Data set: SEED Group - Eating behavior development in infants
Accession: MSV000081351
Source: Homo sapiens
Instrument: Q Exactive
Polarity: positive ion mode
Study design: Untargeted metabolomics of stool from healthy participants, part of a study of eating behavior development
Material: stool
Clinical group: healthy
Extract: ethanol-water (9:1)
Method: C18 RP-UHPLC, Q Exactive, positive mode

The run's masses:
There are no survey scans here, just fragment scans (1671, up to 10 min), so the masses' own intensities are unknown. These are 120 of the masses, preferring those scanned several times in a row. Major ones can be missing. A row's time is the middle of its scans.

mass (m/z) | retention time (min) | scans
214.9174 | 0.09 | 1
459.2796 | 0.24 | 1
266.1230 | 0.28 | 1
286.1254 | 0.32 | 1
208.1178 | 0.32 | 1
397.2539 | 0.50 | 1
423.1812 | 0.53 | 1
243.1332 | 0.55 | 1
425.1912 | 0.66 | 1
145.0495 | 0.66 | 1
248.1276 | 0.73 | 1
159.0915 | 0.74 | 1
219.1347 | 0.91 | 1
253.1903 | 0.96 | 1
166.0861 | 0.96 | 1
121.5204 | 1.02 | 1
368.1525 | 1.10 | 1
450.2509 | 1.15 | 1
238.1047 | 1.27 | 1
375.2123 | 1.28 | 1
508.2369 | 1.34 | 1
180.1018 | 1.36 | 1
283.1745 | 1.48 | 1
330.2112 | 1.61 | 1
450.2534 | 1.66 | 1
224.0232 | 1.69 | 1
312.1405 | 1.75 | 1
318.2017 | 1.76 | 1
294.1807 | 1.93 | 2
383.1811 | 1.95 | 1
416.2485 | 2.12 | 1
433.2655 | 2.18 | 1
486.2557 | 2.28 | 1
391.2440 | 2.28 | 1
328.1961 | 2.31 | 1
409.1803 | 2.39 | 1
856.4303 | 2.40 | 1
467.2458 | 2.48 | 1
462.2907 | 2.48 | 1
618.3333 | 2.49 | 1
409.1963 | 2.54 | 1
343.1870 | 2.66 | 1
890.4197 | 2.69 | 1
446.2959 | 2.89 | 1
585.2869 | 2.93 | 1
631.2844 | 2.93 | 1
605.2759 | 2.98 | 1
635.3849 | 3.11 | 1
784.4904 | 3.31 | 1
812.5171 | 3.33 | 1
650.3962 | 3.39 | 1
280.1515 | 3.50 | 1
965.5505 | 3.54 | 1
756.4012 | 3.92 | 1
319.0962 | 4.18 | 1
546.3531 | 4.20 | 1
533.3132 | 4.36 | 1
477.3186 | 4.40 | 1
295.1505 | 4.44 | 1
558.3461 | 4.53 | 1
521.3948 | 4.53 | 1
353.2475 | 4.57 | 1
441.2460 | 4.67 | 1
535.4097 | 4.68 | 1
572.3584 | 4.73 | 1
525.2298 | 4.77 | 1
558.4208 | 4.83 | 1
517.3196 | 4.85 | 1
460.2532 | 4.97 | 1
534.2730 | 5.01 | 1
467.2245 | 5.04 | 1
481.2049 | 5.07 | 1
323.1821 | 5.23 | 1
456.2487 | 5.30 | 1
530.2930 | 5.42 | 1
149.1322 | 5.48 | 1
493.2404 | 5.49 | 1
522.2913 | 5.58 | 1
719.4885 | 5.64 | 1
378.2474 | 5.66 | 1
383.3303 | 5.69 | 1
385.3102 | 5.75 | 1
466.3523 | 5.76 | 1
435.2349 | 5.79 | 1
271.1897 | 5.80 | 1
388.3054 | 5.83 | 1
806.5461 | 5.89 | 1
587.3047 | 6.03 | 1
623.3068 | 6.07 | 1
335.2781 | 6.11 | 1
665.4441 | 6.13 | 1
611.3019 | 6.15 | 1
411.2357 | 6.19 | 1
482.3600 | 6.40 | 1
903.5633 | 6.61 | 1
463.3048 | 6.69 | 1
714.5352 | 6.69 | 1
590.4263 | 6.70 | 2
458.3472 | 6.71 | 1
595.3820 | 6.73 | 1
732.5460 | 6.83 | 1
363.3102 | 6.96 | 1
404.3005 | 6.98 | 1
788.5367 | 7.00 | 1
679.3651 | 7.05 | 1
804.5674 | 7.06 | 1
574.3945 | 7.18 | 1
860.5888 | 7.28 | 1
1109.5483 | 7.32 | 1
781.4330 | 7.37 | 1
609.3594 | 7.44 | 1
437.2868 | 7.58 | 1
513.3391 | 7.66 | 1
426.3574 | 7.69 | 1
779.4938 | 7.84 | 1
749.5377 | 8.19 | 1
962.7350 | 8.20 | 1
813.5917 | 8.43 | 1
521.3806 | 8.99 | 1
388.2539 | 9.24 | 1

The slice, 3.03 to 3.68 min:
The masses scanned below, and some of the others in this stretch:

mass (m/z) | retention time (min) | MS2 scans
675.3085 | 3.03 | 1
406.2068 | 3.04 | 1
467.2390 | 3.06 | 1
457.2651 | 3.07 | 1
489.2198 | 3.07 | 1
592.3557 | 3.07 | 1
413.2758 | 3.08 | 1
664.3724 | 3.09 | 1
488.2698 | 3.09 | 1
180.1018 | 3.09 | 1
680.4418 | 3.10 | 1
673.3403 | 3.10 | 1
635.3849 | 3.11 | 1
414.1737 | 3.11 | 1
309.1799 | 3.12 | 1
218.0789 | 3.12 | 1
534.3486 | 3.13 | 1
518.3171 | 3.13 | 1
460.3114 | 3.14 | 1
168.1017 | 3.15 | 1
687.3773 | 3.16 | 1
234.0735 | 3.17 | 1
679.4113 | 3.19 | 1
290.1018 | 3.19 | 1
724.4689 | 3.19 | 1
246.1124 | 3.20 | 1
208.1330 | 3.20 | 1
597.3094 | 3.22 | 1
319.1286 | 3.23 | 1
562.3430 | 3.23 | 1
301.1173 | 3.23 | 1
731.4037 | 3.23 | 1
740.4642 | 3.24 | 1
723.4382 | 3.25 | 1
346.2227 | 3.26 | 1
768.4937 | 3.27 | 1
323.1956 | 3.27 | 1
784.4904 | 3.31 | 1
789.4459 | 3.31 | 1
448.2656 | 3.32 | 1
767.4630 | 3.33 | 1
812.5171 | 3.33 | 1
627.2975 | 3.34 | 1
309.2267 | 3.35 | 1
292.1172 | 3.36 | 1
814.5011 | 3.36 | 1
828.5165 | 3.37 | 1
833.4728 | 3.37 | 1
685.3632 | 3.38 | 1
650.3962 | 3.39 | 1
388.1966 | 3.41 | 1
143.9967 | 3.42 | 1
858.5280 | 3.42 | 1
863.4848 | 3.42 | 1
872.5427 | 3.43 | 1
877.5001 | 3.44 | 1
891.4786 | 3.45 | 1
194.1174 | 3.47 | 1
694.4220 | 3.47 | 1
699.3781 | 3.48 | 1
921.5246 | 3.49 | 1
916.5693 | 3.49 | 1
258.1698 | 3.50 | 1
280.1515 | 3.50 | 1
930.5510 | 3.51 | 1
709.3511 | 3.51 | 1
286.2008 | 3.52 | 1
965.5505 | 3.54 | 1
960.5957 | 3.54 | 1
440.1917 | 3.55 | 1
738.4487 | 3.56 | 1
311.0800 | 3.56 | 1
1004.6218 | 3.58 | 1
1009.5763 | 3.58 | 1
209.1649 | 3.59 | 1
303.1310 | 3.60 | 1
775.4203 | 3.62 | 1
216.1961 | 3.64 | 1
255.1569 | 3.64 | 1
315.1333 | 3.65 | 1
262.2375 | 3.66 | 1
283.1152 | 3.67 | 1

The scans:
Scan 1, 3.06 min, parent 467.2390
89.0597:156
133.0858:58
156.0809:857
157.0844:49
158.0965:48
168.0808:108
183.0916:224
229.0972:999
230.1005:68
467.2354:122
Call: Ion formula probably C24H31N6O4+.
Fragment ions:
156.0809 C11H10N+
158.0965 C11H12N+
168.0808 C12H10N+
183.0916 C12H11N2+
229.0972 C13H13N2O2+
467.2354 C24H31N6O4+ (precursor)

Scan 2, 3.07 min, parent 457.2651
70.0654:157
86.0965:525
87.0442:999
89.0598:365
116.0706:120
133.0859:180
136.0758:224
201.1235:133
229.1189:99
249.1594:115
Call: Ion formula probably C21H37N4O7+.
Fragment ions:
70.0654 C4H8N+
86.0965 C5H12N+
87.0442 C4H7O2+
89.0598 C4H9O2+
116.0706 C5H10NO2+
136.0758 C8H10NO+
201.1235 C9H17N2O3+
229.1189 C10H17N2O4+
249.1594 C14H21N2O2+

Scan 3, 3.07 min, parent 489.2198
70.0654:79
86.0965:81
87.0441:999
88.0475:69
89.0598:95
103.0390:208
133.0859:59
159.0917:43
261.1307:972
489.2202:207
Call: Low-mass fragments fit 103.0390 C4H7O3+, 89.0598 C4H9O2+, 87.0441 C4H7O2+, 86.0965 C5H12N+, 70.0654 C4H8N+.

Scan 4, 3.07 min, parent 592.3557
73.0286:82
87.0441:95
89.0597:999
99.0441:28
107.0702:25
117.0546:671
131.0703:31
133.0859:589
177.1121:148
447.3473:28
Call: Likely COC(=O)COCCOCCOCCOCCOCCOCCOCCOCCOCCOCCOCCO (C25H50O14, [M+NH4]+). Class: Carboxylic acids and derivatives.
Fragment ions:
73.0286 C3H5O2+
87.0441 C4H7O2+
89.0597 C4H9O2+ (*CCOCCO)
117.0546 C5H9O3+
177.1121 C8H17O4+ (*CCOCCOCCOCCO)
Possible structures for C25H50O14 [M+NH4]+ (probability):
72% COC(=O)COCCOCCOCCOCCOCCOCCOCCOCCOCCOCCOCCO
28% other

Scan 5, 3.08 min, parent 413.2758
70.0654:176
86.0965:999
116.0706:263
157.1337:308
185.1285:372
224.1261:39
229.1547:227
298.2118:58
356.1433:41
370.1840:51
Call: Tentatively CCC(C)C(N)C(=O)NC(CC(C)C)C(=O)NC(C)C(=O)N1CCCC1C(=O)O or a related isomer (C20H36N4O5, [M+H]+). Class: Polypeptides.
Fragment ions:
70.0654 C4H8N+
86.0965 C5H12N+
116.0706 C5H10NO2+
157.1337 C8H17N2O+
185.1285 C9H17N2O2+
229.1547 C11H21N2O3+
298.2118 C15H28N3O3+

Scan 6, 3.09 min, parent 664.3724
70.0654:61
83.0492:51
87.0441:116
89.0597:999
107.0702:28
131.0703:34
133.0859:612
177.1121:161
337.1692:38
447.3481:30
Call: C28H58NO16+; most likely C28H54O16 as [M+NH4]+. No structure assigned. Class: Carboxylic acids and derivatives. This scan alone may not settle the call.
Fragment ions:
83.0492 C5H7O+
87.0441 C4H7O2+
89.0597 C4H9O2+
177.1121 C8H17O4+
Possible structures for C28H54O16 [M+NH4]+ (probability):
19% COC(=O)CCOCCOCCOCCOCCOCCOCCOCCOCCOCCOCCOCCOCC(=O)O
9% CC(=O)OCCOCCOCCOCCOCCOCCOCCOCCOCCOCCOCCOCCOCC(=O)O
7% COC(=O)COCCOCCOCCOCCOCCOCCOCCOCCOCCOCCOCCOCC(=O)OC
65% other

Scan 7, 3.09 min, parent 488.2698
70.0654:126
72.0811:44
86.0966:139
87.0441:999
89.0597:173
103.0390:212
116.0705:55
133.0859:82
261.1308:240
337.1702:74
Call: C20H42NO12+; most likely C20H38O12 as [M+NH4]+. No structure assigned. Class: Carboxylic acids and derivatives. This scan alone may not settle the call.
Fragment ions:
87.0441 C4H7O2+
89.0597 C4H9O2+
103.0390 C4H7O3+
Possible structures for C20H38O12 [M+NH4]+ (probability):
21% CC(=O)OCCOCCOCCOCCOCCOCCOCCOCCOCC(=O)O
11% COC(=O)CCOCCOCCOCCOCCOCCOCCOCCOCC(=O)O
4% O=CCOCCOCCOCCOCCOCCOCCOCCOCCOCC(=O)O (in silico)
64% other

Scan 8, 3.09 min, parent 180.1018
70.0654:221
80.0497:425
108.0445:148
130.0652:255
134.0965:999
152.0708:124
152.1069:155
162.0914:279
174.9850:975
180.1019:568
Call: Ion formula C10H14NO2+; adduct and structure open.
Fragment ions:
70.0654 C4H8N+
80.0497 C5H6N+
108.0445 C6H6NO+ (loss of C4H8O)
130.0652 C9H8N+
134.0965 C9H12N+ (loss of CH2O2)
152.0708 C8H10NO2+ (loss of C2H4)
152.1069 C9H14NO+ (loss of CO)
162.0914 C10H12NO+ (loss of H2O)
180.1019 C10H14NO2+ (precursor)

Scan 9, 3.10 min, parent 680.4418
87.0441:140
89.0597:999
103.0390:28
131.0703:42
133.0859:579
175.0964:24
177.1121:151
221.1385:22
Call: C30H66NO15+; most likely C30H62O15 as [M+NH4]+. No structure assigned. Class: Organooxygen compounds.
Fragment ions:
87.0441 C4H7O2+
89.0597 C4H9O2+
131.0703 C6H11O3+
177.1121 C8H17O4+
Possible structures for C30H62O15 [M+NH4]+ (probability):
43% CCOCCOCCOCCOCCOCCOCCOCCOCCOCCOCCOCCOCCOCCOCCO
17% OCCOCCOCCOCCOCCOCCOCCCCOCCOCCOCCOCCOCCOCCOCCO
40% other

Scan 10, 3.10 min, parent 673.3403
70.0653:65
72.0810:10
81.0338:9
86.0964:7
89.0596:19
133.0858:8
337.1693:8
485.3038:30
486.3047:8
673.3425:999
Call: Low-mass fragments fit 89.0596 C4H9O2+, 86.0964 C5H12N+, 81.0338 C5H5O+, 72.0810 C4H10N+, 70.0653 C4H8N+. Possible markers: 89.0596 (polyethylene glycol unit), 70.0653 (proline immonium).

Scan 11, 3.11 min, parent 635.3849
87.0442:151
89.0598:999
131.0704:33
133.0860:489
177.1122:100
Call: Likely HO-PEG14-OH, OCCOCCOCCOCCOCCOCCOCCOCCOCCOCCOCCOCCOCCOCCO (C28H58O15, [M+H]+). Class: Organooxygen compounds.
Fragment ions:
87.0442 C4H7O2+
89.0598 C4H9O2+ (*CCOCCO)
177.1122 C8H17O4+ (*CCOCCOCCOCCO)
Possible structures for C28H58O15 [M+H]+ (probability):
83% HO-PEG14-OH, OCCOCCOCCOCCOCCOCCOCCOCCOCCOCCOCCOCCOCCOCCO
17% other

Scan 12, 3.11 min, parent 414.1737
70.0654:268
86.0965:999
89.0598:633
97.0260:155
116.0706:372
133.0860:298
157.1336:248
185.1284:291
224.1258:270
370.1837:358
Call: Neutral losses: CO2 to 370.1837. Low-mass fragments fit 157.1336 C8H17N2O+, 116.0706 C5H10NO2+, 89.0598 C4H9O2+, 86.0965 C5H12N+, 70.0654 C4H8N+. Possible markers: 89.0598 (polyethylene glycol unit), 86.0965 (leucine or isoleucine immonium), 70.0654 (proline immonium).

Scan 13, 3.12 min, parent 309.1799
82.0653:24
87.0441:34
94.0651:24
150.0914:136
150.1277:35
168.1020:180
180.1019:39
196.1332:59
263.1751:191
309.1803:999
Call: Ion formula probably C16H25N2O4+. Class: Carboxylic acids and derivatives.
Fragment ions:
82.0653 C5H8N+
87.0441 C4H7O2+
94.0651 C6H8N+
150.0914 C9H12NO+
150.1277 C10H16N+
168.1020 C9H14NO2+
180.1019 C10H14NO2+
196.1332 C11H18NO2+
263.1751 C15H23N2O2+ (loss of CH2O2)
309.1803 C16H25N2O4+ (precursor)

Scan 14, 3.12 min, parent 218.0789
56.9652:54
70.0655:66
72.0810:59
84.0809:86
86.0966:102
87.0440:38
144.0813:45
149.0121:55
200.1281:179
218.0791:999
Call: Ion formula C10H13NNaO3+; adduct and structure open. This ion alone may not settle the call.

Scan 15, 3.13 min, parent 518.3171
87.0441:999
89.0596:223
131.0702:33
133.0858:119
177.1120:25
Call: C22H48NO12+; most likely C22H44O12 as [M+NH4]+. No structure assigned. Class: Carboxylic acids and derivatives.
Fragment ions:
87.0441 C4H7O2+
89.0596 C4H9O2+
Possible structures for C22H44O12 [M+NH4]+ (probability):
21% CC(=O)OCCOCCOCCOCCOCCOCCOCCOCCOCCOCCO (in silico)
3% COC(=O)CCOCCOCCOCCOCCOCCOCCOCCOCCOCCO
76% other

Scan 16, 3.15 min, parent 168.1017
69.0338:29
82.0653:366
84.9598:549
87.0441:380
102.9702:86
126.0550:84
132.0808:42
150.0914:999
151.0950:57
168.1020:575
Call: C9H14NO2+; most likely C9H13NO2 as [M+H]+. No structure assigned.
Fragment ions:
82.0653 C5H8N+ (loss of C4H6O2)
87.0441 C4H7O2+ (loss of C5H7N)
126.0550 C6H8NO2+ (loss of C3H6)
132.0808 C9H10N+ (loss of 2 H2O)
150.0914 C9H12NO+ (loss of H2O)
168.1020 C9H14NO2+ (precursor)

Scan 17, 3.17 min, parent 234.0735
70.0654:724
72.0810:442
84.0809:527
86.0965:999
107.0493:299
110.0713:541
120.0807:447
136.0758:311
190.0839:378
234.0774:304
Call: Ion formula probably C10H13NNaO4+.
Fragment ions:
70.0654 C4H8N+
72.0810 C4H10N+
84.0809 C5H10N+
107.0493 C7H7O+
120.0807 C8H10N+
136.0758 C8H10NO+ (loss of C2H3NaO3)
190.0839 C9H13NNaO2+ (loss of CO2)

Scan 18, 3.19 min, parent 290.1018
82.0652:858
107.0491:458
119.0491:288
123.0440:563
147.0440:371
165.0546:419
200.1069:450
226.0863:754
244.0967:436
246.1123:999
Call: C15H16NO5+; most likely C15H15NO5 as [M+H]+. No structure assigned.
Fragment ions:
82.0652 C5H8N+
107.0491 C7H7O+
119.0491 C8H7O+
123.0440 C7H7O2+
147.0440 C9H7O2+
165.0546 C9H9O3+
200.1069 C13H14NO+ (loss of C2H2O4)
226.0863 C14H12NO2+ (loss of CH2O2 + H2O)
244.0967 C14H14NO3+ (loss of CH2O2)
246.1123 C14H16NO3+ (loss of CO2)

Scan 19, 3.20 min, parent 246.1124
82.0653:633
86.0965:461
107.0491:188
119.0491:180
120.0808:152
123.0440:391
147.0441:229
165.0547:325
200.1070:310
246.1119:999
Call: Ion formula C14H16NO3+; adduct and structure open.
Fragment ions:
82.0653 C5H8N+
107.0491 C7H7O+
119.0491 C8H7O+
120.0808 C8H10N+
123.0440 C7H7O2+
147.0441 C9H7O2+ (loss of C5H9NO)
165.0547 C9H9O3+ (loss of C5H7N)
200.1070 C13H14NO+ (loss of CH2O2)
246.1119 C14H16NO3+ (precursor)

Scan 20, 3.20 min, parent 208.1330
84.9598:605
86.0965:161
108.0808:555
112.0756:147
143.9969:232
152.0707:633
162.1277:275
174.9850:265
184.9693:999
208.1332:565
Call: Ion formula C12H18NO2+; adduct and structure open.

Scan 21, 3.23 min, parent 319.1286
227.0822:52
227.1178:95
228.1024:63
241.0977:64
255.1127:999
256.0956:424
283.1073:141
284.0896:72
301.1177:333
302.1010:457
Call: C16H19N2O5+; most likely C16H18N2O5 as [M+H]+. No structure assigned.
Fragment ions:
227.0822 C13H11N2O2+ (loss of C3H8O3)
227.1178 C14H15N2O+ (loss of C2H4O4)
228.1024 C14H14NO2+ (loss of C2H5NO3)
241.0977 C14H13N2O2+ (loss of C2H6O3)
255.1127 C15H15N2O2+ (loss of CH2O2 + H2O)
256.0956 C15H14NO3+ (loss of CH5NO2)
283.1073 C16H15N2O3+ (loss of 2 H2O)
301.1177 C16H17N2O4+ (loss of H2O)
302.1010 C16H16NO5+ (loss of NH3)
Possible structures for C16H18N2O5 [M+H]+ (probability):
16% C=CC1=C(C)C(=O)NC1=CC1(O)NC(=O)C(CCC(=O)O)=C1C
15% C=CC1=C(C)C(=O)NC1(O)C=C1NC(=O)C(CCC(=O)O)=C1C
12% C=CC1=C(C)C(O)(C=C2NC(=O)C(CCC(=O)O)=C2C)NC1=O
12% C=CC1=C(C)C(=CC2(O)NC(=O)C(CCC(=O)O)=C2C)NC1=O
45% other

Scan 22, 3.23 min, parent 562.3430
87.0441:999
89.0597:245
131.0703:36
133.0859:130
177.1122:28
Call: C24H52NO13+; most likely C24H48O13 as [M+NH4]+. No structure assigned. Class: Organooxygen compounds.
Fragment ions:
87.0441 C4H7O2+
89.0597 C4H9O2+
Possible structures for C24H48O13 [M+NH4]+ (probability):
22% CC(=O)OCCOCCOCCOCCOCCOCCOCCOCCOCCOCCOCCO (in silico)
78% other

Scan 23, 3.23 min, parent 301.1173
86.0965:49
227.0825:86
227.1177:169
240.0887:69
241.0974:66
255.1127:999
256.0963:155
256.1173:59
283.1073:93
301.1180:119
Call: Comes out with scan 21, and the two masses fit one molecule, C16H18N2O5, as [M+H]+ there and [M+H-H2O]+ here. So this ion is probably C16H17N2O4+.
Fragment ions:
227.0825 C13H11N2O2+ (loss of C3H6O2)
227.1177 C14H15N2O+ (loss of C2H2O3)
241.0974 C14H13N2O2+ (loss of C2H4O2)
255.1127 C15H15N2O2+ (loss of CH2O2)
256.0963 C15H14NO3+ (loss of CH3NO)
283.1073 C16H15N2O3+ (loss of H2O)
301.1180 C16H17N2O4+ (precursor)

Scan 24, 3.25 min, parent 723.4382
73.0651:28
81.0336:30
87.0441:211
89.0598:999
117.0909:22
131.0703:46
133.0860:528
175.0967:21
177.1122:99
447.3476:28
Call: HO-PEG16-OH, OCCOCCOCCOCCOCCOCCOCCOCCOCCOCCOCCOCCOCCOCCOCCOCCO; C32H66O17, [M+H]+. No standard was run. Class: Organooxygen compounds.
Fragment ions:
87.0441 C4H7O2+
89.0598 C4H9O2+ (*CCOCCO)
131.0703 C6H11O3+
177.1122 C8H17O4+ (*CCOCCOCCOCCO)
Possible structures for C32H66O17 [M+H]+ (probability):
94% HO-PEG16-OH, OCCOCCOCCOCCOCCOCCOCCOCCOCCOCCOCCOCCOCCOCCOCCOCCO
6% other

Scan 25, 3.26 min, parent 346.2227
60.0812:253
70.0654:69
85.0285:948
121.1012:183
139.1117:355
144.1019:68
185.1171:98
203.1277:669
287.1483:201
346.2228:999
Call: [M+H]+ of CAR 10:1;O2, C17H31NO6 (rule-based lipid annotation). The places of the oxygens and of any double bond are not determined.
Fragment ions:
60.0812 C3H10N+
70.0654 C4H8N+
85.0285 C4H5O2+
121.1012 C9H13+
139.1117 C9H15O+
144.1019 C7H14NO2+
185.1171 C10H17O3+
203.1277 C10H19O4+
287.1483 C14H23O6+ (loss of C3H9N)
346.2228 C17H32NO6+ (precursor)

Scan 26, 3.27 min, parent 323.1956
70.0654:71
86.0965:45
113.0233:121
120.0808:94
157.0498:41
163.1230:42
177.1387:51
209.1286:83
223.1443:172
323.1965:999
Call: Ion formula probably C17H27N2O4+.
Fragment ions:
70.0654 C4H8N+
86.0965 C5H12N+
113.0233 C5H5O3+
120.0808 C8H10N+
157.0498 C7H9O4+
163.1230 C10H15N2+
177.1387 C11H17N2+
209.1286 C11H17N2O2+
223.1443 C12H19N2O2+
323.1965 C17H27N2O4+ (precursor)

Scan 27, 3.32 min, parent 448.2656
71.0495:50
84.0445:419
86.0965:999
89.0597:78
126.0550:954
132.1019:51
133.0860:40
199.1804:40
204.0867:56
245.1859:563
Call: Neutral losses: C8H13NO5 to 245.1859. Low-mass fragments fit 132.1019 C6H14NO2+, 126.0550 C6H8NO2+, 89.0597 C4H9O2+, 86.0965 C5H12N+, 84.0445 C4H6NO+, 71.0495 C4H7O+. Possible markers: 86.0965 (leucine or isoleucine immonium), 84.0445 (glutamate or glutamine fragment). Tentative formulas, best first: C20H38N3O8+, score 0.19.

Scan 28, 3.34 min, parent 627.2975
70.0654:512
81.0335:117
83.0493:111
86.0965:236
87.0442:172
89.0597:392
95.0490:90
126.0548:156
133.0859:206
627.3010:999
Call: Low-mass fragments fit 126.0548 C6H8NO2+, 95.0490 C6H7O+, 89.0597 C4H9O2+, 87.0442 C4H7O2+, 86.0965 C5H12N+, 83.0493 C5H7O+, 81.0335 C5H5O+, 70.0654 C4H8N+. Possible markers: 89.0597 (polyethylene glycol unit), 86.0965 (leucine or isoleucine immonium), 70.0654 (proline immonium).

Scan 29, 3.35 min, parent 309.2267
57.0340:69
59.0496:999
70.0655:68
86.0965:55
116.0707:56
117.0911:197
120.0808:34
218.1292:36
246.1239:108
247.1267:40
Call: C15H33O6+; most likely C15H32O6 as [M+H]+. No structure assigned. Class: Organooxygen compounds.
Fragment ions:
57.0340 C3H5O+
59.0496 C3H7O+
117.0911 C6H13O2+
Possible structures for C15H32O6 [M+H]+ (probability):
28% PPG (5), CC(O)COC(C)COC(C)COC(C)COC(C)CO
8% CC(O)COCC(C)OC(C)COCC(C)OC(C)CO
4% CC(O)COC(C)COCC(C)OCC(C)OCC(C)O
3% OCCCOCCCOCCCOCCCOCCCO
57% other

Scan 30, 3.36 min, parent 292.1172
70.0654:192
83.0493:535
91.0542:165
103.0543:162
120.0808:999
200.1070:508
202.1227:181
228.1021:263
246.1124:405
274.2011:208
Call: C15H18NO5+; most likely C15H17NO5 as [M+H]+. No structure assigned. Class: Carboxylic acids and derivatives.
Fragment ions:
70.0654 C4H8N+
83.0493 C5H7O+
91.0542 C7H7+
103.0543 C8H7+
120.0808 C8H10N+
200.1070 C13H14NO+ (loss of C2H4O4)
202.1227 C13H16NO+ (loss of C2H2O4)
228.1021 C14H14NO2+ (loss of CH2O2 + H2O)
246.1124 C14H16NO3+ (loss of CH2O2)

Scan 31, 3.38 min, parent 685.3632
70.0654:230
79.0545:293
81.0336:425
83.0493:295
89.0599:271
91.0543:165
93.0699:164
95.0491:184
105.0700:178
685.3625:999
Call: Low-mass fragments fit 105.0700 C8H9+, 95.0491 C6H7O+, 93.0699 C7H9+, 91.0543 C7H7+, 89.0599 C4H9O2+, 83.0493 C5H7O+, 81.0336 C5H5O+, 79.0545 C6H7+, 70.0654 C4H8N+. Possible markers: 91.0543 (benzyl or tropylium), 89.0599 (polyethylene glycol unit), 70.0654 (proline immonium).

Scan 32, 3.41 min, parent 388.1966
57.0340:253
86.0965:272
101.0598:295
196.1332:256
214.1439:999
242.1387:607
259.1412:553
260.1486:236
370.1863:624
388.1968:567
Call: Ion formula probably C18H30NO8+.
Fragment ions:
57.0340 C3H5O+
86.0965 C5H12N+
101.0598 C5H9O2+
196.1332 C11H18NO2+
214.1439 C11H20NO3+
242.1387 C12H20NO4+
260.1486 C12H22NO5+
370.1863 C18H28NO7+ (loss of H2O)
388.1968 C18H30NO8+ (precursor)

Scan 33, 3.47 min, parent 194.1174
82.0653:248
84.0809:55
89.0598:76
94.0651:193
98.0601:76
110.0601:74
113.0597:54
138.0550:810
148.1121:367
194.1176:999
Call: Ion formula C11H16NO2+; adduct and structure open.
Fragment ions:
82.0653 C5H8N+
84.0809 C5H10N+
94.0651 C6H8N+
98.0601 C5H8NO+ (loss of C6H8O)
110.0601 C6H8NO+ (loss of C5H8O)
113.0597 C6H9O2+ (loss of C5H7N)
138.0550 C7H8NO2+ (loss of C4H8)
148.1121 C10H14N+ (loss of CH2O2)
194.1176 C11H16NO2+ (precursor)

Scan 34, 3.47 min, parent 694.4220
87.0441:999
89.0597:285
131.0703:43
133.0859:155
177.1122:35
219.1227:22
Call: C30H64NO16+; most likely C30H60O16 as [M+NH4]+. No structure assigned. Class: Organooxygen compounds.
Fragment ions:
87.0441 C4H7O2+
89.0597 C4H9O2+
131.0703 C6H11O3+
Possible structures for C30H60O16 [M+NH4]+ (probability):
18% CC(=O)OCCOCCOCCOCCOCCOCCOCCOCCOCCOCCOCCOCCOCCOCCO (in silico)
82% other

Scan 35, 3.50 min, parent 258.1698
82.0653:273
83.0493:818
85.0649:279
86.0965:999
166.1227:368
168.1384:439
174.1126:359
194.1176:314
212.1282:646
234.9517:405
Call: C13H24NO4+; most likely C13H23NO4 as [M+H]+. No structure assigned. Class: Carboxylic acids and derivatives.
Fragment ions:
82.0653 C5H8N+
83.0493 C5H7O+
85.0649 C5H9O+
86.0965 C5H12N+
166.1227 C10H16NO+ (loss of C3H8O3)
168.1384 C10H18NO+ (loss of C3H6O3)
174.1126 C8H16NO3+ (loss of C5H8O)
194.1176 C11H16NO2+
212.1282 C11H18NO3+ (loss of C2H6O)

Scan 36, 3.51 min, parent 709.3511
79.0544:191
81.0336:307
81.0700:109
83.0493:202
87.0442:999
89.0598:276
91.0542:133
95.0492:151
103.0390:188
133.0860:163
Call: Low-mass fragments fit 103.0390 C4H7O3+, 95.0492 C6H7O+, 91.0542 C7H7+, 89.0598 C4H9O2+, 87.0442 C4H7O2+, 83.0493 C5H7O+, 81.0700 C6H9+, 81.0336 C5H5O+, 79.0544 C6H7+. Possible markers: 89.0598 (polyethylene glycol unit).

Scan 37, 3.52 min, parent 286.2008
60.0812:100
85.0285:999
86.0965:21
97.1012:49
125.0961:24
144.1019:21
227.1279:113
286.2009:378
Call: Ion formula C15H28NO4+; adduct and structure open. Class: Fatty Acyls.
Fragment ions:
60.0812 C3H10N+
85.0285 C4H5O2+
97.1012 C7H13+
227.1279 C12H19O4+ (loss of C3H9N)
286.2009 C15H28NO4+ (precursor)

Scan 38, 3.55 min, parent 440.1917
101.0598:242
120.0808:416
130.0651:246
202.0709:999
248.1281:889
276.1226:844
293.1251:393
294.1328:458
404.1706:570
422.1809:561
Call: C21H30NO9+; most likely C21H29NO9 as [M+H]+. No structure assigned. Class: Carboxylic acids and derivatives.
Fragment ions:
101.0598 C5H9O2+
120.0808 C8H10N+
130.0651 C9H8N+
202.0709 C8H12NO5+
248.1281 C14H18NO3+
276.1226 C15H18NO4+
293.1251 C15H19NO5+•
294.1328 C15H20NO5+
404.1706 C21H26NO7+ (loss of 2 H2O)
422.1809 C21H28NO8+ (loss of H2O)

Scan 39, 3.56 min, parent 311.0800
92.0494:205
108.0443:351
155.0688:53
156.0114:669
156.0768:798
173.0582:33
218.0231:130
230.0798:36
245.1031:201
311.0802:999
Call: [M+H]+ of Sulfadimethoxine (C12H14N4O4S); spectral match. COc1cc(NS(=O)(=O)c2ccc(N)cc2)nc(OC)n1 The isomer Sulfadoxine (COc1ncnc(NS(=O)(=O)c2ccc(N)cc2)c1OC) fits about as well. (Benzene and substituted derivatives).
Fragment ions:
92.0494 C6H6N+
108.0443 C6H6NO+
156.0114 C6H6NO2S+
156.0768 C6H10N3O2+
218.0231 C6H8N3O4S+ (loss of C6H7N)
245.1031 C12H13N4O2+ (loss of H2O2S)
311.0802 C12H15N4O4S+ (precursor)

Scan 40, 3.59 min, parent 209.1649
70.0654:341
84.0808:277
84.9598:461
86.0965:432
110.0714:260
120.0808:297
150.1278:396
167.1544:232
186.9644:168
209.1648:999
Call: Ion formula probably C12H21N2O+.
Fragment ions:
70.0654 C4H8N+
84.0808 C5H10N+
86.0965 C5H12N+
120.0808 C8H10N+ (loss of C4H11NO)
150.1278 C10H16N+ (loss of C2H5NO)
167.1544 C10H19N2+ (loss of C2H2O)
209.1648 C12H21N2O+ (precursor)

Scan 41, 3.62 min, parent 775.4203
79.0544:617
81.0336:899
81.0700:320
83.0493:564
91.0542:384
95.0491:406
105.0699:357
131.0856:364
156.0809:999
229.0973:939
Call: Low-mass fragments fit 156.0809 C11H10N+, 131.0856 C10H11+, 105.0699 C8H9+, 95.0491 C6H7O+, 91.0542 C7H7+, 83.0493 C5H7O+, 81.0700 C6H9+, 81.0336 C5H5O+, 79.0544 C6H7+. Possible markers: 91.0542 (benzyl or tropylium).

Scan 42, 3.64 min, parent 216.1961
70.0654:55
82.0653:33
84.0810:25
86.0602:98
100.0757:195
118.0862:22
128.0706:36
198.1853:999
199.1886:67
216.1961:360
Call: C12H26NO2+; most likely C12H25NO2 as [M+H]+. No structure assigned.
Fragment ions:
70.0654 C4H8N+
86.0602 C4H8NO+
100.0757 C5H10NO+
198.1853 C12H24NO+ (loss of H2O)
216.1961 C12H26NO2+ (precursor)

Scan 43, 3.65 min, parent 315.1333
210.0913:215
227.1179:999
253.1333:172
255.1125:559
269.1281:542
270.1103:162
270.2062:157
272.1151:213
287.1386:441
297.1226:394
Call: C17H19N2O4+; most likely C17H18N2O4 as [M+H]+. No structure assigned. Class: Tetrapyrroles and derivatives.
Fragment ions:
210.0913 C14H12NO+
227.1179 C14H15N2O+ (loss of C3H4O3)
253.1333 C16H17N2O+ (loss of CH2O3)
255.1125 C15H15N2O2+ (loss of C2H4O2)
269.1281 C16H17N2O2+ (loss of CH2O2)
272.1151 C15H16N2O3+•
287.1386 C16H19N2O3+ (loss of CO)
297.1226 C17H17N2O3+ (loss of H2O)
Possible structures for C17H18N2O4 [M+H]+ (probability):
18% C=CC1=C(C)C(=O)NC1=Cc1[nH]c(C=O)c(CCC(=O)O)c1C
9% C=CC1=C(C)C(=Cc2[nH]c(C=O)c(CCC(=O)O)c2C)NC1=O
73% other

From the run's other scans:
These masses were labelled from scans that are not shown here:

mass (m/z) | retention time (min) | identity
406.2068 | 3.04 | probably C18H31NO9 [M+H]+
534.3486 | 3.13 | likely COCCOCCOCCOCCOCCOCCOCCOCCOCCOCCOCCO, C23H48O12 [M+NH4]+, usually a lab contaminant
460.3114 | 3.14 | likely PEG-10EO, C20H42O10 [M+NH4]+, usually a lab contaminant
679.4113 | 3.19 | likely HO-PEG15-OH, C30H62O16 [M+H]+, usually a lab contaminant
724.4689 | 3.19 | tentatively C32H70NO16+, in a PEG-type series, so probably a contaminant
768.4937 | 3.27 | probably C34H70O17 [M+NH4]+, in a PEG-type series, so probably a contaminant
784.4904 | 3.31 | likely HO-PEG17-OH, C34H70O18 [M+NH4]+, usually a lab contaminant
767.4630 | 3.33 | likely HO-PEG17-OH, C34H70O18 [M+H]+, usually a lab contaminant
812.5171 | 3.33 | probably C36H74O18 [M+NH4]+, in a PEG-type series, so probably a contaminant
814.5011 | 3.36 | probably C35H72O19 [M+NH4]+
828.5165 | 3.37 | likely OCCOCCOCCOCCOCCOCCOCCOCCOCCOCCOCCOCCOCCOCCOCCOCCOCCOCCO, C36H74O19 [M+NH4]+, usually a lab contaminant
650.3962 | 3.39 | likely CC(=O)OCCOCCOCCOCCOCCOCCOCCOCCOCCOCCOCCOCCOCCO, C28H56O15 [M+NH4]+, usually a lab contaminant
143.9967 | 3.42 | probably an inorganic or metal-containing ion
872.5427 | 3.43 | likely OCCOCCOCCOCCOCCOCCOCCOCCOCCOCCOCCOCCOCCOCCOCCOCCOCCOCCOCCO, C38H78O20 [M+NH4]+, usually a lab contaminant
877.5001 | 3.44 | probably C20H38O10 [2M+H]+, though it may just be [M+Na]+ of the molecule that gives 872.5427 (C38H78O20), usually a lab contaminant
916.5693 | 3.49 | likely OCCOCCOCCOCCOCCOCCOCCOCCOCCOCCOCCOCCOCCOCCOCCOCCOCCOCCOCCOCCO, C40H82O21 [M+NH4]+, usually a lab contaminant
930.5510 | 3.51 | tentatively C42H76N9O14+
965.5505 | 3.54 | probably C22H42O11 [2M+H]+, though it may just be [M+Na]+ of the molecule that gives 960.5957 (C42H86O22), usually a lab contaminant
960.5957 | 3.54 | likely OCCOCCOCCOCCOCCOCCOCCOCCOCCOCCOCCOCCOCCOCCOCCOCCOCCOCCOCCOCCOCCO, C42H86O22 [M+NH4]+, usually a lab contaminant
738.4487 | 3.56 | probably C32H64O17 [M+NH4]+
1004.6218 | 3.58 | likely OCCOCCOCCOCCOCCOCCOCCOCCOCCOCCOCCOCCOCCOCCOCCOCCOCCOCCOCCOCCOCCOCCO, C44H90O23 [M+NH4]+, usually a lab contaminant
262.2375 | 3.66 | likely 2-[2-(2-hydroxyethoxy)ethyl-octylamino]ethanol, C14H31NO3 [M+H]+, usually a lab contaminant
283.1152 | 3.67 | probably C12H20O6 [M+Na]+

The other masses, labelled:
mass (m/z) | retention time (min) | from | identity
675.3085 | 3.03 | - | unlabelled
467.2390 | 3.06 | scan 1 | tentatively C24H31N6O4+
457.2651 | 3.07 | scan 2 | tentatively C21H37N4O7+
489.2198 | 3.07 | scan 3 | unlabelled
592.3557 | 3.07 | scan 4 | likely COC(=O)COCCOCCOCCOCCOCCOCCOCCOCCOCCOCCOCCO, C25H50O14 [M+NH4]+, usually a lab contaminant
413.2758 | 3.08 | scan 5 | tentatively CCC(C)C(N)C(=O)NC(CC(C)C)C(=O)NC(C)C(=O)N1CCCC1C(=O)O or an isomer, C20H36N4O5 [M+H]+
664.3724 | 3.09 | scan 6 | probably C28H54O16 [M+NH4]+, in a PEG-type series, so probably a contaminant
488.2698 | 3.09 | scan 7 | probably C20H38O12 [M+NH4]+, in a PEG-type series, so probably a contaminant
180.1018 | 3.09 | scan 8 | C10H14NO2+
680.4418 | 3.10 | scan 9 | probably C30H62O15 [M+NH4]+, in a PEG-type series, so probably a contaminant
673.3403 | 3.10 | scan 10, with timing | probably [M+K]+ of the molecule that gives 635.3849 (likely HO-PEG14-OH), usually a lab contaminant
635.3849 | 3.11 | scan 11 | likely HO-PEG14-OH, C28H58O15 [M+H]+, usually a lab contaminant
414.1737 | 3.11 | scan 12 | unlabelled
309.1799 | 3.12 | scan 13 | tentatively C16H25N2O4+
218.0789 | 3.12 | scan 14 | probably C10H13NNaO3+
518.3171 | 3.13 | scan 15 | probably C22H44O12 [M+NH4]+
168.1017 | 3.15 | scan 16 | probably C9H13NO2 [M+H]+
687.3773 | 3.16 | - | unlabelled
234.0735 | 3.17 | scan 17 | tentatively C10H13NNaO4+
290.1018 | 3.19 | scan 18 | probably C15H15NO5 [M+H]+
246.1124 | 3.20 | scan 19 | C14H16NO3+
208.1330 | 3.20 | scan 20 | probably C12H18NO2+
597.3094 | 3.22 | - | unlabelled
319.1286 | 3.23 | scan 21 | probably C16H18N2O5 [M+H]+
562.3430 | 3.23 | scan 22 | probably C24H48O13 [M+NH4]+
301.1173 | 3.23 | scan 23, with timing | probably [M+H-H2O]+ of the molecule that gives 319.1286 (C16H18N2O5)
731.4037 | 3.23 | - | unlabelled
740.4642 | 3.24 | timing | probably [M+NH4]+ of the molecule that gives 723.4382 (HO-PEG16-OH), usually a lab contaminant
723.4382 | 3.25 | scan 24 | HO-PEG16-OH, C32H66O17 [M+H]+, usually a lab contaminant
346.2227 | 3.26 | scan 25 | CAR 10:1;O2, C17H31NO6 [M+H]+
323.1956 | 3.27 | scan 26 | tentatively C17H27N2O4+
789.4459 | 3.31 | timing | probably [M+Na]+ of the molecule that gives 767.4630 (likely HO-PEG17-OH), usually a lab contaminant
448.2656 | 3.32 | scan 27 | unlabelled
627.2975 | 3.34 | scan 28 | unlabelled
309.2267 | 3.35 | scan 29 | probably C15H32O6 [M+H]+
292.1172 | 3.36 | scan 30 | probably C15H17NO5 [M+H]+
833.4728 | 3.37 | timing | probably [M+Na]+ of the molecule that gives 828.5165 (C36H74O19), usually a lab contaminant
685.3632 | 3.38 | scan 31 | unlabelled
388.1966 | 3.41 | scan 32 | tentatively C18H30NO8+
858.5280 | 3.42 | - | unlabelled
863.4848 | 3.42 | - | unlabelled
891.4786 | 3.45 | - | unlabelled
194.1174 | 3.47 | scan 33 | C11H16NO2+
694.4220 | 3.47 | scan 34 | probably C30H60O16 [M+NH4]+
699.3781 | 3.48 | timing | probably [M+Na]+ of the molecule that gives 694.4220 (C30H60O16)
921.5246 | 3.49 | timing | probably [M+Na]+ of the molecule that gives 916.5693 (C40H82O21), usually a lab contaminant
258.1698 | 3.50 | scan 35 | probably C13H23NO4 [M+H]+
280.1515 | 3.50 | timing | probably [M+Na]+ of the molecule that gives 258.1698 (C13H23NO4)
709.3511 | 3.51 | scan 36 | unlabelled
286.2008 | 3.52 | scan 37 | C15H28NO4+
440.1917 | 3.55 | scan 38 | probably C21H29NO9 [M+H]+
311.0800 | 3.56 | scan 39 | putatively Sulfadimethoxine or an isomer, C12H14N4O4S [M+H]+, often an added standard
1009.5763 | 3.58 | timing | probably [M+Na]+ of the molecule that gives 1004.6218 (C44H90O23), usually a lab contaminant
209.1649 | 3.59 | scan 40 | tentatively C12H21N2O+
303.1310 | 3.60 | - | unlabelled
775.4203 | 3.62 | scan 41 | unlabelled
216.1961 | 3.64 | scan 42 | probably C12H25NO2 [M+H]+
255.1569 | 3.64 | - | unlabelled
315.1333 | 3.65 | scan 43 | probably C17H18N2O4 [M+H]+

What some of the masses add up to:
- At 3.11 min, 2 masses probably come from one molecule, likely HO-PEG14-OH (C28H58O15), usually a lab contaminant: 635.3849 [M+H]+ and 673.3403 [M+K]+.
- At 3.23 min, 2 masses probably come from one molecule, C16H18N2O5: 319.1286 [M+H]+ and 301.1173 [M+H-H2O]+.
- At 3.25 min, 2 masses probably come from one molecule, HO-PEG16-OH (C32H66O17), usually a lab contaminant: 723.4382 [M+H]+ and 740.4642 [M+NH4]+.
- At 3.33 min, 2 masses probably come from one molecule, likely HO-PEG17-OH (C34H70O18), usually a lab contaminant: 767.4630 [M+H]+ and 789.4459 [M+Na]+.
- At 3.37 min, 2 masses probably come from one molecule, likely OCCOCCOCCOCCOCCOCCOCCOCCOCCOCCOCCOCCOCCOCCOCCOCCOCCOCCO (C36H74O19), usually a lab contaminant: 828.5165 [M+NH4]+ and 833.4728 [M+Na]+.
- At 3.47 min, 2 masses probably come from one molecule, C30H60O16: 694.4220 [M+NH4]+ and 699.3781 [M+Na]+.
- At 3.49 min, 2 masses probably come from one molecule, likely OCCOCCOCCOCCOCCOCCOCCOCCOCCOCCOCCOCCOCCOCCOCCOCCOCCOCCOCCOCCO (C40H82O21), usually a lab contaminant: 916.5693 [M+NH4]+ and 921.5246 [M+Na]+.
- At 3.50 min, 2 masses probably come from one molecule, C13H23NO4: 258.1698 [M+H]+ and 280.1515 [M+Na]+.
- At 3.58 min, 2 masses probably come from one molecule, likely OCCOCCOCCOCCOCCOCCOCCOCCOCCOCCOCCOCCOCCOCCOCCOCCOCCOCCOCCOCCOCCOCCO (C44H90O23), usually a lab contaminant: 1004.6218 [M+NH4]+ and 1009.5763 [M+Na]+.